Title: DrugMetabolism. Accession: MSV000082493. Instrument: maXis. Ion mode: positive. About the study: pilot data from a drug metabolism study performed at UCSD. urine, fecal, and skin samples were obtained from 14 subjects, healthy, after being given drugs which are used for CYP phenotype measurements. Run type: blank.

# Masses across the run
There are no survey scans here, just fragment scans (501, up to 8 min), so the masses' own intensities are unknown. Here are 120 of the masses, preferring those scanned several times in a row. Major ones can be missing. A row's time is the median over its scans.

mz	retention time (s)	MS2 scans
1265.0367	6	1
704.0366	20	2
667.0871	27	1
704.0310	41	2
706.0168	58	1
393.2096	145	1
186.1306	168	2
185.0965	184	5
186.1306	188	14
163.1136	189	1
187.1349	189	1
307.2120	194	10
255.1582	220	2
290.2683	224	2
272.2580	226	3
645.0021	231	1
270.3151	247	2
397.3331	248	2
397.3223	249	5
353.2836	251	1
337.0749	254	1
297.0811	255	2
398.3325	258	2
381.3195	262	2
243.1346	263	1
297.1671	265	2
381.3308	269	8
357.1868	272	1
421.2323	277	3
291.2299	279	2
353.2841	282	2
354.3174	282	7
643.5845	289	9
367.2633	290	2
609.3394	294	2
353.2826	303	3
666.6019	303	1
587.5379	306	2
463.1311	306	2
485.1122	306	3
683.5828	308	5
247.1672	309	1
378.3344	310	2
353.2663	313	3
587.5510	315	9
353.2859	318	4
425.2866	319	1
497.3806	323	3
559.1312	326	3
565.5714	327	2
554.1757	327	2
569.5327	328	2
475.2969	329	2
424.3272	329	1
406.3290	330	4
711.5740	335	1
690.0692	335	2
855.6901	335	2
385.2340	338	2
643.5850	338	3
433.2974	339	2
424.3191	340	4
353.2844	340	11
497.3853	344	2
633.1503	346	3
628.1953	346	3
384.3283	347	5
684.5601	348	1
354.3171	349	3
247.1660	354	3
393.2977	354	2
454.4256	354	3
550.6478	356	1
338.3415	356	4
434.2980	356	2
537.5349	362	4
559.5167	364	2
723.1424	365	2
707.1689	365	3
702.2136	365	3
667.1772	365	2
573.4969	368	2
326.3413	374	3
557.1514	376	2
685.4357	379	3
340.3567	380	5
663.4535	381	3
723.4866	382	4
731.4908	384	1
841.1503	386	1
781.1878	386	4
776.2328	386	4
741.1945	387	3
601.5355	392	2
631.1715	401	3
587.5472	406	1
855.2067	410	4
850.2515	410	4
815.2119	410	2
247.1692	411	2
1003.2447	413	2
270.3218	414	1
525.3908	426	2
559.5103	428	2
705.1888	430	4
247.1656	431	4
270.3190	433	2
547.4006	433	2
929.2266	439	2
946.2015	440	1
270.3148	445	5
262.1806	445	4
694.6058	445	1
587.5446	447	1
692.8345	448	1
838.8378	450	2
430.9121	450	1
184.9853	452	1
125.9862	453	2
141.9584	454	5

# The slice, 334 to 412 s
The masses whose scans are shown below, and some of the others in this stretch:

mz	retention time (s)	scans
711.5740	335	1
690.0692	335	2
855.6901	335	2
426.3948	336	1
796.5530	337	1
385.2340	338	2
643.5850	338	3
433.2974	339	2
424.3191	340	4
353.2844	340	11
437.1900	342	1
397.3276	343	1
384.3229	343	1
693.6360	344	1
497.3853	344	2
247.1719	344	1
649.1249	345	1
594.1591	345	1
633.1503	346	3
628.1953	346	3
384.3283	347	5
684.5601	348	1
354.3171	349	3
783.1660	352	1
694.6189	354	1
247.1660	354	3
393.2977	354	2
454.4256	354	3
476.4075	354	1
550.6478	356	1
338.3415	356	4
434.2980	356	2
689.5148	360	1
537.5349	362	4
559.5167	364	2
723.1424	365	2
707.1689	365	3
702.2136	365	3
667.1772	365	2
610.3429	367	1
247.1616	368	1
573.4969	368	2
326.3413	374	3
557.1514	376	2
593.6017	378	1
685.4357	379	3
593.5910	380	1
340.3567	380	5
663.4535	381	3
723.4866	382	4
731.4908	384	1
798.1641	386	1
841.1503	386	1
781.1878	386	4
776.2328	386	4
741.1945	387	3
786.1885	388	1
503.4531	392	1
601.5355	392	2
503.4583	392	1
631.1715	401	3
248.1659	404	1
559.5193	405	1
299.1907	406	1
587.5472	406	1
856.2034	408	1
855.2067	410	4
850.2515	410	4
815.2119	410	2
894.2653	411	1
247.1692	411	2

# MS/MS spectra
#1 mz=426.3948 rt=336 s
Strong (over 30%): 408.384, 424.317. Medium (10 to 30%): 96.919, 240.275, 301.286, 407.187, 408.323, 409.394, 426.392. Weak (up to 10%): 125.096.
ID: Tentative composition C26H52NO3+. Some main peaks are unassigned, so the spectrum may be mixed.

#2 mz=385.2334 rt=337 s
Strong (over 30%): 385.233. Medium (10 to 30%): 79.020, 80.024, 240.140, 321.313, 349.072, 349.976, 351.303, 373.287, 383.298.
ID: Ion formula C22H34NaO4+; adduct and structure open. Another ion of the same compound would help confirm this.

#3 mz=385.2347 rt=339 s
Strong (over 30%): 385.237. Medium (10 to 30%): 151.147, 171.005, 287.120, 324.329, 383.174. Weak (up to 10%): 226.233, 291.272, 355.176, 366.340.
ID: Tentative composition C22H34NaO4+. Another ion of the same compound would help confirm this.

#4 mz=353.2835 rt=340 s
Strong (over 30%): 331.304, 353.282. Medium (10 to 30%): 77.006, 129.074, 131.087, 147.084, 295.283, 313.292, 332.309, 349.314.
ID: Formula: undetermined. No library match.

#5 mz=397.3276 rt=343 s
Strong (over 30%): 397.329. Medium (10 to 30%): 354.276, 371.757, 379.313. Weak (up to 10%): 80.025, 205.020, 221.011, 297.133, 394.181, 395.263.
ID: Tentative composition C22H46NaO4+. Another ion of the same compound would help confirm this.

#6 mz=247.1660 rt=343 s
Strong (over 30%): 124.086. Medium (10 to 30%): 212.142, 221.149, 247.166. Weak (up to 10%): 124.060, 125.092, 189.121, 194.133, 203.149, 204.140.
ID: Tentative composition C12H19N6+. This scan alone may not settle the call. Estimated probability 0.90.
Assigned peaks:
- 124.086 = C6H10N3+ (C6H9N3 lost)
- 221.149 = C10H17N6+ (C2H2 lost)
- 247.166 = precursor

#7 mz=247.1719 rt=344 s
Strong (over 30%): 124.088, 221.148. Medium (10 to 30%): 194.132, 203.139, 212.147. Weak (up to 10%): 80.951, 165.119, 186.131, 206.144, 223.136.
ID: Tentative composition C16H23O2+. This scan alone may not settle the call. Estimated probability 0.73.

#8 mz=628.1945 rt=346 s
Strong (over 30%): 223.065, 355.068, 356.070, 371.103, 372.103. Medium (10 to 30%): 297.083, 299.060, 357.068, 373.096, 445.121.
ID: Reads as siloxane background ion. Estimated probability 0.95.

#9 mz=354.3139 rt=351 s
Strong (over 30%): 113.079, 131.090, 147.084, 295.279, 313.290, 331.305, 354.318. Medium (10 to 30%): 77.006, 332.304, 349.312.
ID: Formula: undetermined. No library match.

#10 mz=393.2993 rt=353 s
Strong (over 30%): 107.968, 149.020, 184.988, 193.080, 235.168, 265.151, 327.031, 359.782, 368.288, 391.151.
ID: Tentative composition C22H42NaO4+. This scan alone may not settle the call.

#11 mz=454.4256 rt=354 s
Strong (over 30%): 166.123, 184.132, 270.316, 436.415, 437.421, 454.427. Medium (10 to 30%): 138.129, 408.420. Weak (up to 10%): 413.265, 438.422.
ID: Tentatively 10-(octadecylamino)-10-oxodecanoic acid, CCCCCCCCCCCCCCCCCCNC(=O)CCCCCCCCC(=O)O or a related isomer (C28H55NO3, [M+H]+). Estimated probability 0.64.
Assigned peaks:
- 166.123 = C10H16NO+
- 184.132 = C10H18NO2+
- 270.316 = C18H40N+ (C10H16O3 lost)
- 408.420 = C27H54NO+ (CH2O2 lost)
- 436.415 = C28H54NO2+ (H2O lost)
- 454.427 = precursor

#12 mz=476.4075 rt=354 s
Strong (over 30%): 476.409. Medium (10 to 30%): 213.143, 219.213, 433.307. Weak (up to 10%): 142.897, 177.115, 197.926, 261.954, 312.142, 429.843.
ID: Comes out with scan 11, and the two masses fit one molecule, C28H55NO3, as [M+H]+ there and [M+Na]+ here. That would make the ion C28H55NNaO3+.

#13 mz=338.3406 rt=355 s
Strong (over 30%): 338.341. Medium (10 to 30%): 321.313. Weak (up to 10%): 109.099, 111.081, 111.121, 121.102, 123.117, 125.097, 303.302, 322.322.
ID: A weak lead: FA 22:1 amide, C22H43NO, [M+H]+. Estimated probability 0.55.
Assigned peaks:
- 109.099 = C8H13+
- 111.081 = C7H11O+
- 121.102 = C9H13+
- 123.117 = C9H15+
- 125.097 = C8H13O+
- 303.302 = C22H39+ (H2O + NH3 lost)
- 321.313 = C22H41O+ (NH3 lost)
- 338.341 = precursor

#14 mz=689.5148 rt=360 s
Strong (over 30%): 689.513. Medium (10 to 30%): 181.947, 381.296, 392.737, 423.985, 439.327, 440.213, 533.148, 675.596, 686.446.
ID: Tentative composition C36H74NaO10+. Another ion of the same compound would help confirm this.

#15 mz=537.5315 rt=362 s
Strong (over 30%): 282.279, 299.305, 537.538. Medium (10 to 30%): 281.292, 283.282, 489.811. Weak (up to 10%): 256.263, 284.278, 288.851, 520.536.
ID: Tentatively N-[2-(hexadecanoylamino)ethyl]hexadecanamide, CCCCCCCCCCCCCCCC(=O)NCCNC(=O)CCCCCCCCCCCCCCC or a related isomer (C34H68N2O2, [M+H]+). Estimated probability 0.63. Class: Fatty Acyls. This scan alone may not settle the call.
Assigned peaks:
- 256.263 = C16H34NO+
- 281.292 = C18H37N2+
- 282.279 = C18H36NO+
- 299.305 = C18H39N2O+
- 537.538 = precursor

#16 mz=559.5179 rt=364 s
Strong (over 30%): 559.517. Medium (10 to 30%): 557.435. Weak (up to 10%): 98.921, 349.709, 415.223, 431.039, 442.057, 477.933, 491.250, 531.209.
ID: Appears at about the same time as scan 15, and together they fit one molecule, C34H68N2O2, as [M+H]+ there and [M+Na]+ here. That would make the ion C34H68N2NaO2+.

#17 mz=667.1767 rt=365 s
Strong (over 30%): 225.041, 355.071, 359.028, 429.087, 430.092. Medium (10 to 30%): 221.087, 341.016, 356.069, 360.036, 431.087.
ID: Reads as siloxane background ion. Estimated probability 0.95.

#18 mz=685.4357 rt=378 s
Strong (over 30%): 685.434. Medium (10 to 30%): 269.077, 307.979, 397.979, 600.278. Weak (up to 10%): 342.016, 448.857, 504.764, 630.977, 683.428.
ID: Ion formula C42H63NaO4P+; adduct and structure open. Another ion of the same compound would help confirm this.

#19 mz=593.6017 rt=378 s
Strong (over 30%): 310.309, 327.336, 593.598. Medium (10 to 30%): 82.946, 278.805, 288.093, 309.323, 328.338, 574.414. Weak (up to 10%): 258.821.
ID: C38H77N2O2+; most likely C38H76N2O2 as [M+H]+. No structure assigned. This scan alone may not settle the call. Estimated probability 0.71.
Chance of each structure for C38H76N2O2 [M+H]+:
- 31% CCCCCCCCCCCCCCCCCC(=O)NCCNC(=O)CCCCCCCCCCCCCCCCC
- 8% CC(C)CCCCCCCCCCCCCCC(=O)NCCNC(=O)CCCCCCCCCCCCCCC(C)C
- 61% other
Assigned peaks:
- 309.323 = C20H41N2+
- 310.309 = C20H40NO+
- 327.336 = C20H43N2O+
- 593.598 = precursor

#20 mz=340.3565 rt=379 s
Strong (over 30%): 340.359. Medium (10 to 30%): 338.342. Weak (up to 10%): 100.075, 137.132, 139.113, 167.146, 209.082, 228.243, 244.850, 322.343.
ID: Tentative composition C22H46NO+.

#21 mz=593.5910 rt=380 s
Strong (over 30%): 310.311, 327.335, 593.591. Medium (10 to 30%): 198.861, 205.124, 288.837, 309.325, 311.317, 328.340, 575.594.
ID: Tentative composition C38H77N2O2+. This scan alone may not settle the call.

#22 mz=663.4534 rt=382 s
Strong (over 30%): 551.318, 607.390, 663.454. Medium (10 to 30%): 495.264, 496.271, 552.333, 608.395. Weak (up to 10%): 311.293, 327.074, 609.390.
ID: Likely Tris(2,4-di-tert-butylphenyl)phosphate, CC(C)(C)c1ccc(OP(=O)(Oc2ccc(C(C)(C)C)cc2C(C)(C)C)Oc2ccc(C(C)(C)C)cc2C(C)(C)C)c(C(C)(C)C)c1 (C42H63O4P, [M+H]+). Estimated probability 0.82. Class: Organic phosphoric acids and derivatives.
Chance of each structure for C42H63O4P [M+H]+:
- 82% Tris(2,4-di-tert-butylphenyl)phosphate, CC(C)(C)c1ccc(OP(=O)(Oc2ccc(C(C)(C)C)cc2C(C)(C)C)Oc2ccc(C(C)(C)C)cc2C(C)(C)C)c(C(C)(C)C)c1
- 18% other
Assigned peaks:
- 327.074 = C18H16O4P+
- 495.264 = C30H40O4P+ (C12H24 lost)
- 607.390 = C38H56O4P+ (C4H8 lost)
- 663.454 = precursor

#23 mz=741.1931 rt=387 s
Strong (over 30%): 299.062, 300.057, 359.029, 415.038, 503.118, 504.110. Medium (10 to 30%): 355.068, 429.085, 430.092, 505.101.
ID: Reads as siloxane background ion. This scan alone may not settle the call. Estimated probability 0.93.

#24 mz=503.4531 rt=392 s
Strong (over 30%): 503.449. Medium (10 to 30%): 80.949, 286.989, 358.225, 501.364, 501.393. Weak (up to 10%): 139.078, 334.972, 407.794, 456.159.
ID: Ion formula C30H60N2NaO2+; adduct and structure open. Another ion of the same compound would help confirm this.

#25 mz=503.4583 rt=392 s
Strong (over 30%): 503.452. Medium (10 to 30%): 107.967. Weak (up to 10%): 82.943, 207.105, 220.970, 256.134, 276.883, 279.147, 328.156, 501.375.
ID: Tentative composition C30H60N2NaO2+. Another ion of the same compound would help confirm this.

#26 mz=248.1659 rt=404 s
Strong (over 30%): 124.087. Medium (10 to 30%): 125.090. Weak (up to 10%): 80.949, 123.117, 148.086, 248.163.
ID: Candidate ion formulas, none certain: C15H22NO2+ 0.32. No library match.

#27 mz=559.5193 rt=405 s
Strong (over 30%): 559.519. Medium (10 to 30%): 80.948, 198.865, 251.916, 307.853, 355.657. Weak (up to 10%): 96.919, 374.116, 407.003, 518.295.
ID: Ion formula C34H68N2NaO2+; adduct and structure open. Another ion of the same compound would help confirm this.

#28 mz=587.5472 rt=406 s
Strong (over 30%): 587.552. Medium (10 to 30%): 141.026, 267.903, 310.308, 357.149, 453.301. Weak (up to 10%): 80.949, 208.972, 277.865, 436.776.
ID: Ion formula C36H72N2NaO2+; adduct and structure open. Another ion of the same compound would help confirm this.

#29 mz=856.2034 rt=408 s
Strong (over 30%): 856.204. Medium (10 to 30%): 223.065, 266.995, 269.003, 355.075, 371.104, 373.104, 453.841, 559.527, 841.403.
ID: Tentative composition C42H40NaO18+. The selected precursor is its M+1 isotope peak.

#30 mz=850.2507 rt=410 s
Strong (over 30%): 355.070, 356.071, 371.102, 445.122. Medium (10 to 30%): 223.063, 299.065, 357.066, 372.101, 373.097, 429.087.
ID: Reads as siloxane background ion. Estimated probability 0.95.

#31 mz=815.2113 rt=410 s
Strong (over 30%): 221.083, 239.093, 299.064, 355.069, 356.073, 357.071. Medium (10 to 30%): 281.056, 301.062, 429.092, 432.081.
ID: Reads as siloxane background ion. This scan alone may not settle the call. Estimated probability 0.93.

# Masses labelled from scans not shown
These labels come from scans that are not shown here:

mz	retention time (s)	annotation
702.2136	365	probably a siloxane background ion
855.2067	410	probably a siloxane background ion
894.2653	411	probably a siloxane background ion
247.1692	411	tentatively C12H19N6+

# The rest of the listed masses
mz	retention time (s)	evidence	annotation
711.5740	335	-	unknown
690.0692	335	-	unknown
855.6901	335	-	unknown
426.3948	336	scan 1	tentatively C26H52NO3+ (the spectrum may be mixed)
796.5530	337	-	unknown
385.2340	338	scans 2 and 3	probably C22H34NaO4+
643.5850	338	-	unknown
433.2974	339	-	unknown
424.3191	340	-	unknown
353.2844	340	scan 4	unknown
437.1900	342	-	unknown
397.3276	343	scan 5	tentatively C22H46NaO4+
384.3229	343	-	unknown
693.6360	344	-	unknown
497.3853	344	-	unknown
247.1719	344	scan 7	tentatively C16H23O2+
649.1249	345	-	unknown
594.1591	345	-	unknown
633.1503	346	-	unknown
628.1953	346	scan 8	probably a siloxane background ion
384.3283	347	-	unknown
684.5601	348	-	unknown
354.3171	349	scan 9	unknown
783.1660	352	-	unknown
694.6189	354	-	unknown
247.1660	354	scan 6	tentatively C12H19N6+
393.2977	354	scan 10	tentatively C22H42NaO4+
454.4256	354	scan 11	tentatively 10-(octadecylamino)-10-oxodecanoic acid or an isomer, C28H55NO3 [M+H]+, usually a lab contaminant
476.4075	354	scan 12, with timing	probably [M+Na]+ of the molecule that gives 454.4256 (tentatively 10-(octadecylamino)-10-oxodecanoic acid or an isomer), usually a lab contaminant
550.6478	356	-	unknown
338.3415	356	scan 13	tentatively FA 22:1 amide, C22H43NO [M+H]+, usually a lab contaminant
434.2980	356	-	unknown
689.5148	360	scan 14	tentatively C36H74NaO10+
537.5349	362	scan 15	tentatively N-[2-(hexadecanoylamino)ethyl]hexadecanamide or an isomer, C34H68N2O2 [M+H]+, usually a lab contaminant
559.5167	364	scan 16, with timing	probably [M+Na]+ of the molecule that gives 537.5349 (tentatively N-[2-(hexadecanoylamino)ethyl]hexadecanamide or an isomer), usually a lab contaminant
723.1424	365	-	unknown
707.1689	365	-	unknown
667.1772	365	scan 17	probably a siloxane background ion
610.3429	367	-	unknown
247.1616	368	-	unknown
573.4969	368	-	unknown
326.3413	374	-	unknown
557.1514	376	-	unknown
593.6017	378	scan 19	probably C38H76N2O2 [M+H]+
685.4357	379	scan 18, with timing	probably [M+Na]+ of the molecule that gives 663.4535 (likely Tris(2,4-di-tert-butylphenyl)phosphate), usually a lab contaminant
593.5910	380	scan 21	tentatively C38H77N2O2+
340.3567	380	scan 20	tentatively C22H46NO+
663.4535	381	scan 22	likely Tris(2,4-di-tert-butylphenyl)phosphate, C42H63O4P [M+H]+, usually a lab contaminant
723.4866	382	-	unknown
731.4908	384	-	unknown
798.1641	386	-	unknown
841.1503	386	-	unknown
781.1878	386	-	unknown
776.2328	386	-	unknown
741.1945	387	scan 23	probably a siloxane background ion
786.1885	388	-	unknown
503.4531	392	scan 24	probably C30H60N2NaO2+
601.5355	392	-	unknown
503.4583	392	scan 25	tentatively C30H60N2NaO2+
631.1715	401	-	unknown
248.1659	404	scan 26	unknown
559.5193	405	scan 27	probably C34H68N2NaO2+
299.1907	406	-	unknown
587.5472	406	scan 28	probably C36H72N2NaO2+
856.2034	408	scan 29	perhaps an isotope peak of C42H40NaO18+
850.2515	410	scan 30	probably a siloxane background ion
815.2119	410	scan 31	probably a siloxane background ion

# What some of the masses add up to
- At 354 s, 2 masses probably come from one molecule, tentatively 10-(octadecylamino)-10-oxodecanoic acid or an isomer (C28H55NO3), usually a lab contaminant: 454.4256 [M+H]+ and 476.4075 [M+Na]+.
- At 362 s, 2 masses probably come from one molecule, tentatively N-[2-(hexadecanoylamino)ethyl]hexadecanamide or an isomer (C34H68N2O2), usually a lab contaminant: 537.5349 [M+H]+ and 559.5167 [M+Na]+.
- At 381 s, 2 masses probably come from one molecule, likely Tris(2,4-di-tert-butylphenyl)phosphate (C42H63O4P), usually a lab contaminant: 663.4535 [M+H]+ and 685.4357 [M+Na]+.